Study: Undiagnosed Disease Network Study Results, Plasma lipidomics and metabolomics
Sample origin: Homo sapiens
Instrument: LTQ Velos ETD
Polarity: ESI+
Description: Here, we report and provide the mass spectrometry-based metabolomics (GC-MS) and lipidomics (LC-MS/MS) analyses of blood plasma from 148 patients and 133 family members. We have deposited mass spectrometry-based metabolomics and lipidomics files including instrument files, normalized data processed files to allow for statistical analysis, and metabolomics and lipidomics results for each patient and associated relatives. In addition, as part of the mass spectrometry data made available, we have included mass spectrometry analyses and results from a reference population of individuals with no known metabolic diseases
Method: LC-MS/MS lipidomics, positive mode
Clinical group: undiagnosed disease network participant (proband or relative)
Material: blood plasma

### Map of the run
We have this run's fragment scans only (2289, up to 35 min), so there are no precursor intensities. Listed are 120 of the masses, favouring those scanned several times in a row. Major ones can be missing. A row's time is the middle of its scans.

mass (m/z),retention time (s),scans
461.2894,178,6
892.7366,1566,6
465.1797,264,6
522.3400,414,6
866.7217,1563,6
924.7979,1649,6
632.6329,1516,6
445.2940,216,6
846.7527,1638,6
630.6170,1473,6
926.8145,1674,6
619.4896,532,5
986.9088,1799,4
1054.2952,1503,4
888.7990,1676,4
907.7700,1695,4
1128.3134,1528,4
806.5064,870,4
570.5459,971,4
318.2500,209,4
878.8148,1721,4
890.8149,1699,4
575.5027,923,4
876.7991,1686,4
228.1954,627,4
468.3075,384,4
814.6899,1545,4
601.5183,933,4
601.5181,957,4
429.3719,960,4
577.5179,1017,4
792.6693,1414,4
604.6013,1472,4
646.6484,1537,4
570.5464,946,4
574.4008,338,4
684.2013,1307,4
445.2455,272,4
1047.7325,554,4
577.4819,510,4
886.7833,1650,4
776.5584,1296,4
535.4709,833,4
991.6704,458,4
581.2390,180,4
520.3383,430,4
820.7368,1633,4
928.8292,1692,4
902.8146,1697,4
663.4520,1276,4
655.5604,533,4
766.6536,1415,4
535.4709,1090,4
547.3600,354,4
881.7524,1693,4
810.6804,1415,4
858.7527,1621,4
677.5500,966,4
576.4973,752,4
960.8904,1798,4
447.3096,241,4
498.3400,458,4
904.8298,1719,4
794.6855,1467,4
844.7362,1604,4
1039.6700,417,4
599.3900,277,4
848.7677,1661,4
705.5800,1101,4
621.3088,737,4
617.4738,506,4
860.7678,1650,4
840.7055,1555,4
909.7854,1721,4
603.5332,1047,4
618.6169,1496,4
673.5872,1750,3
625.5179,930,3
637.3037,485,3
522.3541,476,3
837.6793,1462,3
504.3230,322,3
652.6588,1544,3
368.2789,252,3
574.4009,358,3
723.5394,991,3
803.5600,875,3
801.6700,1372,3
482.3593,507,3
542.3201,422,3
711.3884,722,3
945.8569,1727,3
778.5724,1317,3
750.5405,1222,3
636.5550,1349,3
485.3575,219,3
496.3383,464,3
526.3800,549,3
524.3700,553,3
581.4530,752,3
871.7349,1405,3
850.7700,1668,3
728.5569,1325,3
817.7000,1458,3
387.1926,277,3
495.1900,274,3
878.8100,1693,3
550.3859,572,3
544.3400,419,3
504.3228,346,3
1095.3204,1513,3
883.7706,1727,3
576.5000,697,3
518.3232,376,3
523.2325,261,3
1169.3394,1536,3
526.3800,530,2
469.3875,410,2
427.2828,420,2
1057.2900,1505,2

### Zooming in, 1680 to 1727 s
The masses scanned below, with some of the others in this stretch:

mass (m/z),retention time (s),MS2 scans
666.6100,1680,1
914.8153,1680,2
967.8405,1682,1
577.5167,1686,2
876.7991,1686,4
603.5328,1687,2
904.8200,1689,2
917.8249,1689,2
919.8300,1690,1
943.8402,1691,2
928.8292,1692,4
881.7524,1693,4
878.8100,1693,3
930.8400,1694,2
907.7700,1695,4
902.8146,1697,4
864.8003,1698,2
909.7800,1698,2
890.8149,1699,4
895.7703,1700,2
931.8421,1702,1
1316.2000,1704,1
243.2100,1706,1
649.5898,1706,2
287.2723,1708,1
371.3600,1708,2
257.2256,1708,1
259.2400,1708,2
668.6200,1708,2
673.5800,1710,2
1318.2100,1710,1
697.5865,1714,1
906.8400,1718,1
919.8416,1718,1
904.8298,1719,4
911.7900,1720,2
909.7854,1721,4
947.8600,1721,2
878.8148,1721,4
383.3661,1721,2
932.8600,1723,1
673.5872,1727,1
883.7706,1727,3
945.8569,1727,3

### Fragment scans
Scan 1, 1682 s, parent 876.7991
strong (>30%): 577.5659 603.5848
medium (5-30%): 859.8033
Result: The ion is C55H106NO6+. A better scan would help confirm this.

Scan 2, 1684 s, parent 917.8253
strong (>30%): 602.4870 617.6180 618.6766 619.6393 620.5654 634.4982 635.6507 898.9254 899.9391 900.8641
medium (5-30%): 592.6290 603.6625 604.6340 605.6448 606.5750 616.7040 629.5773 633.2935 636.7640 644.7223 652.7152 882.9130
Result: Tentative composition C57H109N2O6+. A better scan would help confirm this.

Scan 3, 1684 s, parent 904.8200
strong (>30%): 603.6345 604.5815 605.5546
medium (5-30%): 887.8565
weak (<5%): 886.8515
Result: Tentative composition C57H108NO6+. The selected precursor is its M+2 isotope peak.

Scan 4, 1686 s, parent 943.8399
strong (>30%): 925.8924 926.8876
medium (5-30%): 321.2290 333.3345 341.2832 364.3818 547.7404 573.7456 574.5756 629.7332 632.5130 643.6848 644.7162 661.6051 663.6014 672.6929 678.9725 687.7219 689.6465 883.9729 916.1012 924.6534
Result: Tentative composition C59H111N2O6+. This ion alone may not settle the call.

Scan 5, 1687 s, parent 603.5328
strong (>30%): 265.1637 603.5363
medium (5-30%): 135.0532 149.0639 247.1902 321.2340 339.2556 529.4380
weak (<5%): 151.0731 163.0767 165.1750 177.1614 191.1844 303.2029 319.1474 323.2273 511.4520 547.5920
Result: Tentative composition C39H71O4+. A better scan would help confirm this. Some main peaks are unassigned, so the spectrum may be mixed.

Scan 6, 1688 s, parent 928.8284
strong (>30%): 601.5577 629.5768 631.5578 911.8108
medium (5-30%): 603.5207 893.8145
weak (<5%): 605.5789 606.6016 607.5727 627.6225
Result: The ion is C59H110NO6+. A better scan would help confirm this.

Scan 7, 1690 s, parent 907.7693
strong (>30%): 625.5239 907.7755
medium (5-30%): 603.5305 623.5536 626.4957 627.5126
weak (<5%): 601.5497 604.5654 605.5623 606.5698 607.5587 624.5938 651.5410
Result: The ion is C57H104NaO6+. A better scan would help confirm this.

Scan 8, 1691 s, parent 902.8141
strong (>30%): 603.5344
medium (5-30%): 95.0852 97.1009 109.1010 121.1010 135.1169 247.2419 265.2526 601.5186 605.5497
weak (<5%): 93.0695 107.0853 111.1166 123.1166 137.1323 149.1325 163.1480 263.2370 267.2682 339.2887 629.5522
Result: [M+NH4]+ of TG 54:3, C57H104O6 (rule-based lipid annotation). Only the total of carbons and double bonds is known.
Fragment ions: m/z 95.0852 C7H11+ | m/z 97.1009 C7H13+ | m/z 109.1010 C8H13+ | m/z 121.1010 C9H13+ | m/z 123.1166 C9H15+ | m/z 135.1169 C10H15+ | m/z 149.1325 C11H17+ | m/z 247.2419 C18H31+ | m/z 263.2370 C18H31O+ | m/z 265.2526 C18H33O+ | m/z 339.2887 C21H39O3+ | m/z 601.5186 C39H69O4+ | m/z 603.5344 C39H71O4+ | m/z 605.5497 C39H73O4+

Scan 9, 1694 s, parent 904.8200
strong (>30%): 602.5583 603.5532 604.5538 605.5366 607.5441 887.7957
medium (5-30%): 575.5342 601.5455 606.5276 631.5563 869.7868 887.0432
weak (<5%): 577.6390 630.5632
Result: Tentative composition C57H108NO6+. The selected precursor is its M+2 isotope peak.

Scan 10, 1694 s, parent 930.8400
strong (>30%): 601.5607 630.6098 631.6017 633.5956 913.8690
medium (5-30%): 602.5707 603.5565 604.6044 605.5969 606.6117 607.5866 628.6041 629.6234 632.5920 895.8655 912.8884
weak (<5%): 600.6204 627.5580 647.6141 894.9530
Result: Tentative composition C59H110NO6+. The selected precursor is its M+2 isotope peak.

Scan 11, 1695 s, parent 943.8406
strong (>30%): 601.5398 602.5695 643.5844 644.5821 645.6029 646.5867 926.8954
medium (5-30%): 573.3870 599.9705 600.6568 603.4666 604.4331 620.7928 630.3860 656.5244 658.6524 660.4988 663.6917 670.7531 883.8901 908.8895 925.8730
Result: Tentative composition C59H111N2O6+. This ion alone may not settle the call.
Fragment ions: m/z 601.5398 C36H73O6+ | m/z 602.5695 C36H76NO5+ | m/z 643.5844 C39H79O6+ | m/z 644.5821 C38H78NO6+ | m/z 645.6029 C39H81O6+

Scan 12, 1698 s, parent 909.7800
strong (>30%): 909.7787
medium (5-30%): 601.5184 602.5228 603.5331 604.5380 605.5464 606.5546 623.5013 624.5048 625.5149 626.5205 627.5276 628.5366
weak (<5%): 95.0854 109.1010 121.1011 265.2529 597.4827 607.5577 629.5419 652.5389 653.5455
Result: Tentative composition C57H104NaO6+. The selected precursor is its M+2 isotope peak.

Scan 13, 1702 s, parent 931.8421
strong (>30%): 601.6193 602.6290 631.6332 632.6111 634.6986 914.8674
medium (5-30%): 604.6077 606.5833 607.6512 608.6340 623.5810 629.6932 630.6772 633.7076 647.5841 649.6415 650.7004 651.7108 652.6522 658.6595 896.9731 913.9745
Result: Tentative composition C58H111N2O6+. This ion alone may not settle the call.

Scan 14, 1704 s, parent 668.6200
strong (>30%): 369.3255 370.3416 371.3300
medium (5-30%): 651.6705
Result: Tentative composition C41H82NO5+. A better scan would help confirm this.

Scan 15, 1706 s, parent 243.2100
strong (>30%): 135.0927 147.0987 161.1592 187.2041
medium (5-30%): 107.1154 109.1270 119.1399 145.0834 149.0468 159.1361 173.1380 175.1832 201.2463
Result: The ion is C18H27+. A better scan would help confirm this. Some main peaks are unassigned, so the spectrum may be mixed.

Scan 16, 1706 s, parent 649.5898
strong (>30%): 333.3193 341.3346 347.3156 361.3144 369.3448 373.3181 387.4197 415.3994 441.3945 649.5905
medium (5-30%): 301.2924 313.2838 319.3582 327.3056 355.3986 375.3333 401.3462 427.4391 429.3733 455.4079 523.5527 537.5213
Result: Tentative composition C45H77O2+. Some main peaks are unassigned, so the spectrum may be mixed.

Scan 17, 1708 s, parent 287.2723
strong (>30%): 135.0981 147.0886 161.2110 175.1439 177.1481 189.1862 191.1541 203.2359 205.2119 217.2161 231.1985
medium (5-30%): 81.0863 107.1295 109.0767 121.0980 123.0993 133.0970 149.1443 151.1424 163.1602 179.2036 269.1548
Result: The ion is C21H35+. A better scan would help confirm this. Some main peaks are unassigned, so the spectrum may be mixed.

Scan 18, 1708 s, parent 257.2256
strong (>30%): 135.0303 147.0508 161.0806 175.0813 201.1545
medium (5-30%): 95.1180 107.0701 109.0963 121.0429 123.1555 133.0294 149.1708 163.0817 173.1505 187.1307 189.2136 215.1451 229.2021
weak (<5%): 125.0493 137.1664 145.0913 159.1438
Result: The ion is C19H29+. A better scan would help confirm this. Some main peaks are unassigned, so the spectrum may be mixed.

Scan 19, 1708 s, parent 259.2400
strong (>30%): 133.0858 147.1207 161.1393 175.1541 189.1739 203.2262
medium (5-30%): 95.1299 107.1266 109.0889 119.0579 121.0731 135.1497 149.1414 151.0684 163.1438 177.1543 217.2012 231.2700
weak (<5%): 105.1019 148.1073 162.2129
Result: No annotation.

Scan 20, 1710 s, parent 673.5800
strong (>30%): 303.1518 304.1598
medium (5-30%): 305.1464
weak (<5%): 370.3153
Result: Tentative composition C45H76NaO2+. The selected precursor is its M+2 isotope peak.

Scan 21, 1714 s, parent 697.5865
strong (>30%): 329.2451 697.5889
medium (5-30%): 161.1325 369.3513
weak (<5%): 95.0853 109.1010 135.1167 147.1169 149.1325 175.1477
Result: Likely formula C47H78O2 ([M+Na]+, ion C47H78NaO2+).
Fragment ions: m/z 147.1169 C11H15+ | m/z 161.1325 C12H17+ | m/z 329.2451 C20H34NaO2+ | m/z 369.3513 C27H45+ | m/z 697.5889 C47H78NaO2+ precursor

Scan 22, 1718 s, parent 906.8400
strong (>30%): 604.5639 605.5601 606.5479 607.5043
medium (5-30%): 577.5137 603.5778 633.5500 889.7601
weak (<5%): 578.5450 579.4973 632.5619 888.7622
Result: Tentative composition C57H110NO6+. The selected precursor is its M+2 isotope peak.

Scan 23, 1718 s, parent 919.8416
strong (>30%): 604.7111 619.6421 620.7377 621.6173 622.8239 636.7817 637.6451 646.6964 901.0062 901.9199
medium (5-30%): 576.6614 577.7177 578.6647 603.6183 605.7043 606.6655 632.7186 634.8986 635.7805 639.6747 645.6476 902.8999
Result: The ion is C57H111N2O6+. This ion alone may not settle the call.

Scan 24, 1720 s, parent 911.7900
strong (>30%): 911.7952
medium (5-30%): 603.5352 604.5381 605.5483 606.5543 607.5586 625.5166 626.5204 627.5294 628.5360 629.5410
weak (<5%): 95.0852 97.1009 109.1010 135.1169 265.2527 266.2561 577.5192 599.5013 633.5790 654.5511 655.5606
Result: Tentative composition C57H106NaO6+. The selected precursor is its M+2 isotope peak.

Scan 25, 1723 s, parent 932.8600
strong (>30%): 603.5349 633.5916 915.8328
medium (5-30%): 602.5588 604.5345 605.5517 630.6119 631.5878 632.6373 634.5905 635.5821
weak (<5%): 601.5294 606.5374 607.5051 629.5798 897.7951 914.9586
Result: The ion is C59H114NO6+.

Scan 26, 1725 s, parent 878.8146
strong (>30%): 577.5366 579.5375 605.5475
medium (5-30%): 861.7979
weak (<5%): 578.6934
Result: Tentative composition C55H108NO6+. A better scan would help confirm this.

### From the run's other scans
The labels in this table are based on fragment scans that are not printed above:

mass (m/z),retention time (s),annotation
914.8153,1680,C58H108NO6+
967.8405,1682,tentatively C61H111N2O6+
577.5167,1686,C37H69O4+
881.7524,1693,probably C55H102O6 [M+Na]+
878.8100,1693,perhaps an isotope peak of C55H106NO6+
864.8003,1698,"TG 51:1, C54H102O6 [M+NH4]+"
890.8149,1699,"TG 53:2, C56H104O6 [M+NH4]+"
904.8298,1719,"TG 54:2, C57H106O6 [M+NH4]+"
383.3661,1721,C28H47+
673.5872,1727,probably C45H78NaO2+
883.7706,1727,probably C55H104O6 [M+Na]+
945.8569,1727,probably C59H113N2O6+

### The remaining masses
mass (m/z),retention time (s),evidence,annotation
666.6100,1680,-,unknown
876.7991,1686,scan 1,probably C55H106NO6+
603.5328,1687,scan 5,tentatively C39H71O4+ (the spectrum may be mixed)
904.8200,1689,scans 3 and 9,perhaps an isotope peak of C57H108NO6+
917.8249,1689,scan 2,tentatively C57H109N2O6+
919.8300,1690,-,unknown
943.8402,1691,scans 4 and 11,tentatively C59H111N2O6+
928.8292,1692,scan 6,probably C59H110NO6+
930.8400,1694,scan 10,perhaps an isotope peak of C59H110NO6+
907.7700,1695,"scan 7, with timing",probably [M+Na]+ of the molecule that gives 902.8146 (TG 54:3)
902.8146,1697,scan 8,"TG 54:3, C57H104O6 [M+NH4]+"
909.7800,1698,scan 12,perhaps an isotope peak of C57H104NaO6+
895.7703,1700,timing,probably [M+Na]+ of the molecule that gives 890.8149 (TG 53:2)
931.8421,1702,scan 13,tentatively C58H111N2O6+
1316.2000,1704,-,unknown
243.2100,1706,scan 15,probably C18H27+ (the spectrum may be mixed)
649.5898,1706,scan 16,tentatively C45H77O2+ (the spectrum may be mixed)
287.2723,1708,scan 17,probably C21H35+ (the spectrum may be mixed)
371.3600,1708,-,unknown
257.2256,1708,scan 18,probably C19H29+ (the spectrum may be mixed)
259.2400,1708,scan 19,unknown
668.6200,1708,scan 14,tentatively C41H82NO5+
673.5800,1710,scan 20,perhaps an isotope peak of C45H76NaO2+
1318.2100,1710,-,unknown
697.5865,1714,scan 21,probably C47H78O2 [M+Na]+
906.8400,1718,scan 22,perhaps an isotope peak of C57H110NO6+
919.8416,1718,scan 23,probably C57H111N2O6+
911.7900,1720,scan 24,perhaps an isotope peak of C57H106NaO6+
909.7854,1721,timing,probably [M+Na]+ of the molecule that gives 904.8298 (TG 54:2)
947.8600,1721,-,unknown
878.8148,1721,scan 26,tentatively C55H108NO6+
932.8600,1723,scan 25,probably C59H114NO6+

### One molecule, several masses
- At 1697 s, 2 masses probably come from one molecule, TG 54:3 (C57H104O6): 902.8146 [M+NH4]+ and 907.7700 [M+Na]+.
- At 1699 s, 2 masses probably come from one molecule, TG 53:2 (C56H104O6): 890.8149 [M+NH4]+ and 895.7703 [M+Na]+.
- At 1719 s, 2 masses probably come from one molecule, TG 54:2 (C57H106O6): 904.8298 [M+NH4]+ and 909.7854 [M+Na]+.